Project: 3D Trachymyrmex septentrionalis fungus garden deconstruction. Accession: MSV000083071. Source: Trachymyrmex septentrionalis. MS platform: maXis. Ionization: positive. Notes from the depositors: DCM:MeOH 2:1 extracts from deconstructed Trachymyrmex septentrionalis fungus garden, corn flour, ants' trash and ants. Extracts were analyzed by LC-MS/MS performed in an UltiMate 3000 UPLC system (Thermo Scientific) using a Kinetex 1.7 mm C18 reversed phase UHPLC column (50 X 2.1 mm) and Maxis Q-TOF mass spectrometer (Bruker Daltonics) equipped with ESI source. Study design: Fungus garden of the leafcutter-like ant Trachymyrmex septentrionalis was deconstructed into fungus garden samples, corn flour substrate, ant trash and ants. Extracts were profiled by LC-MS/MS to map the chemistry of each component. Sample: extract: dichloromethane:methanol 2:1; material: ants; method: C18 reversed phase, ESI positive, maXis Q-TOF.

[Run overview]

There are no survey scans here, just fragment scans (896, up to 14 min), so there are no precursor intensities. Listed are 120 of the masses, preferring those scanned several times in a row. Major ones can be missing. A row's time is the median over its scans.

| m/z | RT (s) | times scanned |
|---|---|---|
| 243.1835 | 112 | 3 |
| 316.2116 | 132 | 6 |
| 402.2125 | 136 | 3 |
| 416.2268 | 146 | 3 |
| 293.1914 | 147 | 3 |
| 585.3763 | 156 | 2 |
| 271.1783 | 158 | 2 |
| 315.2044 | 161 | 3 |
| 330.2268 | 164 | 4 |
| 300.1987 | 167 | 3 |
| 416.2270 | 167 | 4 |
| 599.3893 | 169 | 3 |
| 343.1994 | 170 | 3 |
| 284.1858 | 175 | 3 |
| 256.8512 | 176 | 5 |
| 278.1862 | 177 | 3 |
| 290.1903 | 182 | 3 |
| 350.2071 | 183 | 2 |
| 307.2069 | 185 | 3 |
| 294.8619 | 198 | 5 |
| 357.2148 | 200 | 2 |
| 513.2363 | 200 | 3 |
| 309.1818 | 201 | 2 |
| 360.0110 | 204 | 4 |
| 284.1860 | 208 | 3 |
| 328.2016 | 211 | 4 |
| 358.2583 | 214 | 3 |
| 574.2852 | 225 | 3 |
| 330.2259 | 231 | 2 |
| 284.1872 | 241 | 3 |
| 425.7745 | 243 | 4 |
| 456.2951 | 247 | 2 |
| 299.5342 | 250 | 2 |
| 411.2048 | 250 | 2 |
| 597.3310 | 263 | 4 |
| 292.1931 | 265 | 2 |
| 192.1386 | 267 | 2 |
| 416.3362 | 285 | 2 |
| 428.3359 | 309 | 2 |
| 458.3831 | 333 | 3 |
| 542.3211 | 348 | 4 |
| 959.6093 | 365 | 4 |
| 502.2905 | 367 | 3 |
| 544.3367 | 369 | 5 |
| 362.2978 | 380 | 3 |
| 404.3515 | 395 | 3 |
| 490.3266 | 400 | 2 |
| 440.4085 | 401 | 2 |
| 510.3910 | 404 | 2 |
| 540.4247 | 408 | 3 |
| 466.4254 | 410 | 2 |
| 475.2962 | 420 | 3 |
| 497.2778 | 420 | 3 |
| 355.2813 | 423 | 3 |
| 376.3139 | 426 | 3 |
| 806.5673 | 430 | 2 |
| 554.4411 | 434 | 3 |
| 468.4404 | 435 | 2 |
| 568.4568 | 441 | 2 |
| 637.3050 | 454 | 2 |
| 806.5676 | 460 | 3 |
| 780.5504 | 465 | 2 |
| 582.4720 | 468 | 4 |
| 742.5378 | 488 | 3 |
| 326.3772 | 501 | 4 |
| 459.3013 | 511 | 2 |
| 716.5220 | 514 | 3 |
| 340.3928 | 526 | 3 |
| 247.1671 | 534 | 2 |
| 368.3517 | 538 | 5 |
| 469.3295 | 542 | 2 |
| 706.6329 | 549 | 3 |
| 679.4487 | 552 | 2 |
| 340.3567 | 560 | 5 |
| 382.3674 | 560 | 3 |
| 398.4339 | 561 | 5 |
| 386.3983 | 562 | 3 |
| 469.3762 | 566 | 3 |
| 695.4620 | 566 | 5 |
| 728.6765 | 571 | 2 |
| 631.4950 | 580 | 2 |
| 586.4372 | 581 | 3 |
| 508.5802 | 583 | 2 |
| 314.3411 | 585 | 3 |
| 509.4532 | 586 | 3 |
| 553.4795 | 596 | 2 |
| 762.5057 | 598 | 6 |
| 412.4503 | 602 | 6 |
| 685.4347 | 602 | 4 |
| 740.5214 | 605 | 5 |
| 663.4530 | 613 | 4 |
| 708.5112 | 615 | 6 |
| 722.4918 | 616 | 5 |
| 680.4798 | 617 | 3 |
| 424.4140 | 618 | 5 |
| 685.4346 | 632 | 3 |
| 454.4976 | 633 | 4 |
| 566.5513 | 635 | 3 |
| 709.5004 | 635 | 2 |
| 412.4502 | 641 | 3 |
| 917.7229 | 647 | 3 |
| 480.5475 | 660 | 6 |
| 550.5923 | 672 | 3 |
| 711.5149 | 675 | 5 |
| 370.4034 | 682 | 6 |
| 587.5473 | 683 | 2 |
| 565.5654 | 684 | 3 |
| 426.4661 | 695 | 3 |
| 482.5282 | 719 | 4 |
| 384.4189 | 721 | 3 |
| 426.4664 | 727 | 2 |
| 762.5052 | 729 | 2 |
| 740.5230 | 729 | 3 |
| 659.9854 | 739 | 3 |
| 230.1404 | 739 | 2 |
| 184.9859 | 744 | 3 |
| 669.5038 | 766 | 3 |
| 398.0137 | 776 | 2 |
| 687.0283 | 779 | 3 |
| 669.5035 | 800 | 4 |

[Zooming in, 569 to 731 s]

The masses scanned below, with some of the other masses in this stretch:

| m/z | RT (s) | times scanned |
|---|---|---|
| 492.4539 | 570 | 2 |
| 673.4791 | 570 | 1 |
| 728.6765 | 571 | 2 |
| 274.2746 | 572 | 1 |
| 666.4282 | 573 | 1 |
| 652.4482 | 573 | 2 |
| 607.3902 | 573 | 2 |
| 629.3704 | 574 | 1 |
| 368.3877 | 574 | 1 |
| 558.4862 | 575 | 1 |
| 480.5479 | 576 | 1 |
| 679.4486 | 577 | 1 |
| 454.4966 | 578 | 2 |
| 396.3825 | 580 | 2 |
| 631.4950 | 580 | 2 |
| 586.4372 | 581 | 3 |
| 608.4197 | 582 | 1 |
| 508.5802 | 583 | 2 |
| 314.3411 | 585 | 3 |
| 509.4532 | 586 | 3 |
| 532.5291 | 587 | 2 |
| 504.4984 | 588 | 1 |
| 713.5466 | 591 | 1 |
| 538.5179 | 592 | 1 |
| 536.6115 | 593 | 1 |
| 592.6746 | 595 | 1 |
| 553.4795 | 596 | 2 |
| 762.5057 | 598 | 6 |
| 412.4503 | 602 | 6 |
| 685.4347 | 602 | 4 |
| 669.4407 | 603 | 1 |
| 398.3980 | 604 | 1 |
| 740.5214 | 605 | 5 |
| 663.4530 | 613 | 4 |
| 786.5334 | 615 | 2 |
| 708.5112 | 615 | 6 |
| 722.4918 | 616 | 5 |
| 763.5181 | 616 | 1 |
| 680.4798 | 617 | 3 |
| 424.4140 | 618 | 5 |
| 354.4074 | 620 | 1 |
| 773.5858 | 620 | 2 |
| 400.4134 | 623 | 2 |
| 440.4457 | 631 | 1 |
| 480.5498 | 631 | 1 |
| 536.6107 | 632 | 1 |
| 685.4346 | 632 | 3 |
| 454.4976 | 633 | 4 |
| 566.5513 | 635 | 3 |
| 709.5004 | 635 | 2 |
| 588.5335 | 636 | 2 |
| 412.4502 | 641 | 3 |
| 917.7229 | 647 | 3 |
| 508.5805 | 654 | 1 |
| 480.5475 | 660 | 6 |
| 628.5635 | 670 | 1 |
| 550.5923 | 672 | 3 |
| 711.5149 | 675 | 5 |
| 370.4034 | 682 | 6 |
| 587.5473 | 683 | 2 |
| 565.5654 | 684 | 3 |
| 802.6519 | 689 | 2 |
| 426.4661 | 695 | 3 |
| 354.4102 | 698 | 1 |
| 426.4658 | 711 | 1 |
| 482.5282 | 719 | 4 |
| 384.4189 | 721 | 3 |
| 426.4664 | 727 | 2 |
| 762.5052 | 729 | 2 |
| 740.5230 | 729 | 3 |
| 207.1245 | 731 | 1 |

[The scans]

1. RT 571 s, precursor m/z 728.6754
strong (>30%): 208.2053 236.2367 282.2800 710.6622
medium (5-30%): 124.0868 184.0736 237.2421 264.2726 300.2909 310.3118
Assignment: Tentatively the lipid Cer 44:0;O5 (C44H89NO6, [M+H]+).
Peaks:
- 208.2053: C14H26N+
- 236.2367: C16H30N+
- 282.2800: C18H36NO+
- 300.2909: C18H38NO2+
- 310.3118: C20H40NO+

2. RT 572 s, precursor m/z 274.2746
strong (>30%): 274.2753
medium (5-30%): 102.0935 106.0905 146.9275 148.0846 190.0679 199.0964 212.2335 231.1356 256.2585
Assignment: Tentative composition C16H36NO2+.

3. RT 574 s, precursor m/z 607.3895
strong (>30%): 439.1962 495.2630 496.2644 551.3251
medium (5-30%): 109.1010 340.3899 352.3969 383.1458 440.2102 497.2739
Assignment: Tentative composition C38H56O4P+. This scan alone may not settle the call.

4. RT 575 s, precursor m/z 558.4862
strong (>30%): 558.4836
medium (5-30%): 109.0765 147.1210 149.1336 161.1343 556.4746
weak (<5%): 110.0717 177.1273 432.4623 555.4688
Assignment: Composition C34H65NNaO3+; not identified further. Another ion of the same compound would help confirm this.

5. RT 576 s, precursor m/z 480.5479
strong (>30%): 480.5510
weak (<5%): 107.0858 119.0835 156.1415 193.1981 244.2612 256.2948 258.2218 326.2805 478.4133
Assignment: Tentative composition C33H70N+. This scan alone may not settle the call.

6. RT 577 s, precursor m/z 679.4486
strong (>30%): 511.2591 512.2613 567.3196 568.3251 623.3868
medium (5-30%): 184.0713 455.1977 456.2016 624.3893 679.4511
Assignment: Ion C42H64O5P+, likely [M+H]+ of C42H63O5P; structure open.

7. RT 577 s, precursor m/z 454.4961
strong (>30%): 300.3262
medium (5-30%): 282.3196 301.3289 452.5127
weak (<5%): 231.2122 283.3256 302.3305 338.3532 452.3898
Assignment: Tentative composition C30H64NO+.
Peaks:
- 300.3262: C19H42NO+ (C11H22 lost)

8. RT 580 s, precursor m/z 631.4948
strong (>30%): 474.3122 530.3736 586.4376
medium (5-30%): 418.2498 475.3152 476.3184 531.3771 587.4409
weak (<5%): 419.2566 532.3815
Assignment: Tentative composition C37H68NaO6+. This scan alone may not settle the call. Some main peaks are unassigned, so the spectrum may be mixed.

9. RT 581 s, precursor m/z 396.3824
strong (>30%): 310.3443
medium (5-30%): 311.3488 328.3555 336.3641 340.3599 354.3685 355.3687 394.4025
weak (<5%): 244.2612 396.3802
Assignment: Tentative composition C25H50NO2+. This scan alone may not settle the call.

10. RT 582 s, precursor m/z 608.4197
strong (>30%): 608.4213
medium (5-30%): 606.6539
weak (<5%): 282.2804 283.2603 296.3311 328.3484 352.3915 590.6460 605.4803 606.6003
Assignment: Tentative composition C36H60NNaO3P+. Another ion of the same compound would help confirm this.

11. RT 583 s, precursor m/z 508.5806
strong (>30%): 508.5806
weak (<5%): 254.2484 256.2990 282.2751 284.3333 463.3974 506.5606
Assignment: Composition C35H74N+; not identified further. Class: Organonitrogen compounds.
Ranked candidates:
- N-hexadecyl-N-methyloctadecan-1-amine, CCCCCCCCCCCCCCCCCCN(C)CCCCCCCCCCCCCCCC as [M+H]+ 13%
- dimethyl-octadecyl-pentadecylazanium, CCCCCCCCCCCCCCCCCC[N+](C)(C)CCCCCCCCCCCCCCC as [M]+ 12%
- none of these 75%
Peaks:
- 256.2990: C17H38N+
- 284.3333: C19H42N+
- 508.5806: C35H74N+ precursor

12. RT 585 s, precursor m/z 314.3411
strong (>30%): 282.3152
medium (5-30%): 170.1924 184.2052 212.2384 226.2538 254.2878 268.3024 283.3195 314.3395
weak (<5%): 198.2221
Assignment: Ion C20H44NO+, likely [M+H]+ of C20H43NO; structure open.
Peaks:
- 184.2052: C12H26N+ (C8H18O lost)
- 198.2221: C13H28N+ (C7H16O lost)
- 212.2384: C14H30N+ (C6H14O lost)
- 226.2538: C15H32N+ (C5H12O lost)
- 268.3024: C18H38N+ (C2H6O lost)
- 282.3152: C19H40N+ (CH4O lost)

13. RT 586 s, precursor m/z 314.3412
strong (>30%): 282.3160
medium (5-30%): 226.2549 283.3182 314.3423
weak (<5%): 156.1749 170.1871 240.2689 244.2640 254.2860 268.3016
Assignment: Ion C20H44NO+, likely [M+H]+ of C20H43NO; structure open.
Peaks:
- 156.1749: C10H22N+ (C10H22O lost)
- 226.2549: C15H32N+ (C5H12O lost)
- 254.2860: C17H36N+ (C3H8O lost)
- 282.3160: C19H40N+ (CH4O lost)

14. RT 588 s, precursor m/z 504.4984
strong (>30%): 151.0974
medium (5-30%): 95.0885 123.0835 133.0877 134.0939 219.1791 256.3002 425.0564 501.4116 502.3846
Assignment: [M+NH4]+ of C30H62O4; a weak lead is 1-[2-[2-(2-dodecoxyethoxy)ethoxy]ethoxy]dodecane, CCCCCCCCCCCCOCCOCCOCCOCCCCCCCCCCCC or something close to it.

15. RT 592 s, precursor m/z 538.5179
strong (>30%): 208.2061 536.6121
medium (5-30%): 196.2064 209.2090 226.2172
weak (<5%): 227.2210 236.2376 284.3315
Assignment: Tentatively the lipid Cer 34:1;O2 (C34H67NO3, [M+H]+).
Peaks:
- 196.2064: C13H26N+
- 208.2061: C14H26N+
- 226.2172: C14H28NO+

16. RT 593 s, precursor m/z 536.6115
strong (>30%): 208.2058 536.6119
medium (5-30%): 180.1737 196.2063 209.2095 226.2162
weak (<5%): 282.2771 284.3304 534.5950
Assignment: Composition C37H78N+; not identified further.

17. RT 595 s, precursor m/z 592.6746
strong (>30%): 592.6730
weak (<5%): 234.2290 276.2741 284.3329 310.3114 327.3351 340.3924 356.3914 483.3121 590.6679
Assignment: Composition C41H86N+; not identified further. This scan alone may not settle the call.

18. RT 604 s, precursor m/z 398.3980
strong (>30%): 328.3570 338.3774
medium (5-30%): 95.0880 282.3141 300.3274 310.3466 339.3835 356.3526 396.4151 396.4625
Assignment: Tentative composition C25H52NO2+.
Peaks:
- 300.3274: C19H42NO+ (C6H10O lost)
- 310.3466: C21H44N+ (C4H8O2 lost)
- 328.3570: C21H46NO+ (C4H6O lost)
- 338.3774: C23H48N+ (C2H4O2 lost)
- 356.3526: C22H46NO2+ (C3H6 lost)

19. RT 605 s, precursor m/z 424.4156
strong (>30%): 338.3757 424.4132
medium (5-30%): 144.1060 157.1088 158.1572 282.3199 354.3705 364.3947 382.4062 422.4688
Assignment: Tentative composition C27H54NO2+. This scan alone may not settle the call.

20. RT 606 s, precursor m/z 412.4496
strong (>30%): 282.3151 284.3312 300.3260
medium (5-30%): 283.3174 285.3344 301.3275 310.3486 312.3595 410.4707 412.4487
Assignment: Tentative composition C27H58NO+.
Peaks:
- 282.3151: C19H40N+ (C8H18O lost)
- 284.3312: C19H42N+ (C8H16O lost)
- 300.3260: C19H42NO+ (C8H16 lost)
- 310.3486: C21H44N+ (C6H14O lost)
- 412.4487: C27H58NO+ precursor

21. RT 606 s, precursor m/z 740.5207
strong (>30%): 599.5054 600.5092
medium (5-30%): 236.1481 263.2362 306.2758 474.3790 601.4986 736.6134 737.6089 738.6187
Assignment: Fragments are those of a phosphatidylethanolamine. Mass fits PE 36:4, C41H74NO8P, as [M+H]+.
Peaks:
- 263.2362: C18H31O+
- 599.5054: C39H67O4+ (C2H8NO4P lost)
- 601.4986: C35H70O5P+ (C6H5NO3 lost)

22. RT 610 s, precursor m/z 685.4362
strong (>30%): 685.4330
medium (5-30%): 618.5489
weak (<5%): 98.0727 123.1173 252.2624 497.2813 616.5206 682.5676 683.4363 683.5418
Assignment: Composition C42H63NaO4P+; not identified further. Another ion of the same compound would help confirm this.

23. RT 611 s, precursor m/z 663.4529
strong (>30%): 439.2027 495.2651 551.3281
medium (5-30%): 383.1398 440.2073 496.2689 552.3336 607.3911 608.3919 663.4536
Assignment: C42H63O4P, seen as [M+H]+. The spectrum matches Tris(2,4-di-tert-butylphenyl)phosphate, CC(C)(C)c1ccc(OP(=O)(Oc2ccc(C(C)(C)C)cc2C(C)(C)C)Oc2ccc(C(C)(C)C)cc2C(C)(C)C)c(C(C)(C)C)c1 (MSI level 2).
Peaks:
- 383.1398: C22H24O4P+
- 439.2027: C26H32O4P+
- 495.2651: C30H40O4P+ (C12H24 lost)
- 551.3281: C34H48O4P+ (C8H16 lost)
- 607.3911: C38H56O4P+ (C4H8 lost)
- 663.4536: C42H64O4P+ precursor

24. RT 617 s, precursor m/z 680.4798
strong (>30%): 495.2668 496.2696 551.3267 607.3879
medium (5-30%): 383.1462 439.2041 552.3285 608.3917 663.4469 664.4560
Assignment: Comes out with scan 23, and together they fit one molecule, C42H63O4P, as [M+H]+ there and [M+NH4]+ here. So this ion is probably C42H67NO4P+.
Peaks:
- 439.2041: C26H32O4P+
- 495.2668: C30H40O4P+ (C12H27N lost)
- 551.3267: C34H48O4P+ (C8H19N lost)
- 664.4560: C41H63NO4P+ (CH4 lost)

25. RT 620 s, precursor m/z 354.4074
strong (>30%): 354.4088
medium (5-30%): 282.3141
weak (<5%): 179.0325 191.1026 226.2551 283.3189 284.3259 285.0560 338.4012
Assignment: Composition C24H52N+; not identified further. This scan alone may not settle the call.

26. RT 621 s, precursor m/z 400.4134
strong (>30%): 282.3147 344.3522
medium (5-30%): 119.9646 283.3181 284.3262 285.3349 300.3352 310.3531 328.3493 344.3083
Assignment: Tentative composition C25H54NO2+. This scan alone may not settle the call.
Peaks:
- 282.3147: C19H40N+ (C6H14O2 lost)
- 344.3522: C21H46NO2+ (C4H8 lost)

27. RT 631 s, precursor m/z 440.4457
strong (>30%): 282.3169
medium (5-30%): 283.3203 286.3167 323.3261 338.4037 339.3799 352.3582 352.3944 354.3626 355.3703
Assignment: Tentative composition C28H58NO2+.
Peaks:
- 282.3169: C19H40N+ (C9H18O2 lost)
- 352.3582: C23H46NO+ (C5H12O lost)
- 352.3944: C24H50N+ (C4H8O2 lost)

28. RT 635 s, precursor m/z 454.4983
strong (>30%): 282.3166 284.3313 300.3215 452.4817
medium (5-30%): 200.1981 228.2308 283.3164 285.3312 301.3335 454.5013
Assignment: Tentative composition C30H64NO+. This scan alone may not settle the call.

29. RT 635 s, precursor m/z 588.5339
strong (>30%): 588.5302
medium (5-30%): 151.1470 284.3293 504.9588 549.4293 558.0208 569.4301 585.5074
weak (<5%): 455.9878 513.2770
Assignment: Composition C36H71NNaO3+; not identified further. Another ion of the same compound would help confirm this.

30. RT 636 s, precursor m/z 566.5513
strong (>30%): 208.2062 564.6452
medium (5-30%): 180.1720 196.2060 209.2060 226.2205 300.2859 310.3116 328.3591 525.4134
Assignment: Tentatively the lipid Cer 36:1;O2 (C36H71NO3, [M+H]+). This scan alone may not settle the call.
Peaks:
- 196.2060: C13H26N+
- 208.2062: C14H26N+
- 310.3116: C20H40NO+
- 328.3591: C21H46NO+

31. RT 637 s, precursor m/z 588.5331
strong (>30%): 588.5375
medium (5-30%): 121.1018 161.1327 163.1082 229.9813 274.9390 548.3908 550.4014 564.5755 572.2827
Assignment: Appears at about the same time as scan 30, and the two masses fit one molecule, C36H71NO3, as [M+H]+ there and [M+Na]+ here. That would make the ion C36H71NNaO3+.

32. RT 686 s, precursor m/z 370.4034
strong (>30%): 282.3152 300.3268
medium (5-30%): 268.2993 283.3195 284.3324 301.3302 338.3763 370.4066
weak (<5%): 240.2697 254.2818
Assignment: Composition C24H52NO+; not identified further.
Peaks:
- 268.2993: C18H38N+ (C6H14O lost)
- 282.3152: C19H40N+ (C5H12O lost)
- 284.3324: C19H42N+ (C5H10O lost)
- 300.3268: C19H42NO+ (C5H10 lost)
- 370.4066: C24H52NO+ precursor

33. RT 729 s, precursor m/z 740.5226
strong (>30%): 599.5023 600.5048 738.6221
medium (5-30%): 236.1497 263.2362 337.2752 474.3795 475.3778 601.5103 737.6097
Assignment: Level 3: PE 36:4 | C41H74NO8P | [M+H]+. Sum composition; the individual chains are not resolved.
Peaks:
- 236.1497: C10H22NO5+
- 263.2362: C18H31O+
- 337.2752: C21H37O3+
- 475.3778: C30H51O4+
- 599.5023: C39H67O4+ (C2H8NO4P lost)

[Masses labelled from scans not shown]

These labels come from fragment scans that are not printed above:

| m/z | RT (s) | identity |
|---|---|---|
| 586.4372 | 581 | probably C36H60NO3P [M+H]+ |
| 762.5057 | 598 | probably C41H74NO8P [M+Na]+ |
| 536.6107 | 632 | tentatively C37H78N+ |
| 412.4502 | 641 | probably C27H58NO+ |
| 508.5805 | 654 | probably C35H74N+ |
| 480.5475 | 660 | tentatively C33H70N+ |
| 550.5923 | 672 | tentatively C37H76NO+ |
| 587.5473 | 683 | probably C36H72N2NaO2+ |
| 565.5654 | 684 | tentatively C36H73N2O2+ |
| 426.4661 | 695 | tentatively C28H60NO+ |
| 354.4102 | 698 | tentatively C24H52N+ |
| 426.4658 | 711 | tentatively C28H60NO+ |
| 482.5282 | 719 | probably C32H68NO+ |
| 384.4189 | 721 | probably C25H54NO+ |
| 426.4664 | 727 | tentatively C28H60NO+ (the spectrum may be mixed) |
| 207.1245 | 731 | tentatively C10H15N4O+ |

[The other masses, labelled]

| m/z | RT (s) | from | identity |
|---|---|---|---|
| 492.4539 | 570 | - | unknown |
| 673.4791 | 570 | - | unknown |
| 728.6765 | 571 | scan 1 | tentatively Cer 44:0;O5, C44H89NO6 [M+H]+ |
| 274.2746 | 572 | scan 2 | tentatively C16H36NO2+ |
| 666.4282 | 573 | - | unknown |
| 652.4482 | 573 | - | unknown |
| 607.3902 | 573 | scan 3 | tentatively C38H56O4P+ |
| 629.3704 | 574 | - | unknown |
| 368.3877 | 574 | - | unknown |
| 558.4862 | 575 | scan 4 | probably C34H65NNaO3+ |
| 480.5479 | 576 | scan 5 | tentatively C33H70N+ |
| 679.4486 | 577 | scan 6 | probably C42H63O5P [M+H]+ |
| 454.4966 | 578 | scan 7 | tentatively C30H64NO+ |
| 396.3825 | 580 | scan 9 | tentatively C25H50NO2+ |
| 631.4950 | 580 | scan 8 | tentatively C37H68NaO6+ (the spectrum may be mixed) |
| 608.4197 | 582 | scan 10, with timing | probably [M+Na]+ of the molecule that gives 586.4372 (C36H60NO3P) |
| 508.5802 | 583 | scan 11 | C35H74N+ |
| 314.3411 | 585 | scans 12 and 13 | probably C20H43NO [M+H]+ |
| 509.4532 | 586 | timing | probably [M+Na]+ of the molecule that gives 504.4984 (C30H62O4), usually a lab contaminant |
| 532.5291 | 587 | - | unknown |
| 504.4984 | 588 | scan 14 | tentatively 1-[2-[2-(2-dodecoxyethoxy)ethoxy]ethoxy]dodecane or an isomer, C30H62O4 [M+NH4]+, usually a lab contaminant |
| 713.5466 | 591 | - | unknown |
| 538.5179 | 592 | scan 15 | tentatively Cer 34:1;O2, C34H67NO3 [M+H]+ |
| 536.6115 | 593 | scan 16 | probably C37H78N+ |
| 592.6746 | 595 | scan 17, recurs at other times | probably C41H86N+ (perhaps background, or a peak's tail) |
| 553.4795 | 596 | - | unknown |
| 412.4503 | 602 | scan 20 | tentatively C27H58NO+ |
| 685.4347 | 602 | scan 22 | probably C42H63NaO4P+ |
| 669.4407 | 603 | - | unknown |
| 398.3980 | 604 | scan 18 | tentatively C25H52NO2+ |
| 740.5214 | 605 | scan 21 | PE 36:4, C41H74NO8P [M+H]+ |
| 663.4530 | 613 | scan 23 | putatively Tris(2,4-di-tert-butylphenyl)phosphate, C42H63O4P [M+H]+, usually a lab contaminant |
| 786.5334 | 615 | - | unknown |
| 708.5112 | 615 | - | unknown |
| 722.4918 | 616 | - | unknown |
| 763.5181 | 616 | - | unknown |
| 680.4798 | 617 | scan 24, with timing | probably [M+NH4]+ of the molecule that gives 663.4530 (putatively Tris(2,4-di-tert-butylphenyl)phosphate), usually a lab contaminant |
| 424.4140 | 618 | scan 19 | tentatively C27H54NO2+ |
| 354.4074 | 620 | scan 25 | probably C24H52N+ |
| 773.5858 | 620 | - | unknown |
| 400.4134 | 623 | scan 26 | tentatively C25H54NO2+ |
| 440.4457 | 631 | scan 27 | tentatively C28H58NO2+ |
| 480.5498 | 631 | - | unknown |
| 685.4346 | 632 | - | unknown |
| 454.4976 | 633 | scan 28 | tentatively C30H64NO+ |
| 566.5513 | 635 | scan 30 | tentatively Cer 36:1;O2, C36H71NO3 [M+H]+ |
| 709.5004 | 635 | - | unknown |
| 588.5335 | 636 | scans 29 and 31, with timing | probably [M+Na]+ of the molecule that gives 566.5513 (tentatively Cer 36:1;O2) |
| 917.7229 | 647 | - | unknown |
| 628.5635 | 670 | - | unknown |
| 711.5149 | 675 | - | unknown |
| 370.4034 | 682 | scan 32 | C24H52NO+ |
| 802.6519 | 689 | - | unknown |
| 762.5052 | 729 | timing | probably [M+Na]+ of the molecule that gives 740.5230 (PE 36:4) |
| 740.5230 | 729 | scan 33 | PE 36:4, C41H74NO8P [M+H]+ |

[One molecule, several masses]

- At 581 s, 2 masses probably come from one molecule, C36H60NO3P: 586.4372 [M+H]+ and 608.4197 [M+Na]+.
- At 588 s, 2 masses probably come from one molecule, tentatively 1-[2-[2-(2-dodecoxyethoxy)ethoxy]ethoxy]dodecane or an isomer (C30H62O4), usually a lab contaminant: 504.4984 [M+NH4]+ and 509.4532 [M+Na]+.
- At 613 s, 2 masses probably come from one molecule, putatively Tris(2,4-di-tert-butylphenyl)phosphate (C42H63O4P), usually a lab contaminant: 663.4530 [M+H]+ and 680.4798 [M+NH4]+.
- At 635 s, 2 masses probably come from one molecule, tentatively Cer 36:1;O2 (C36H71NO3): 566.5513 [M+H]+ and 588.5335 [M+Na]+.
- At 729 s, 2 masses probably come from one molecule, PE 36:4 (C41H74NO8P): 740.5230 [M+H]+ and 762.5052 [M+Na]+.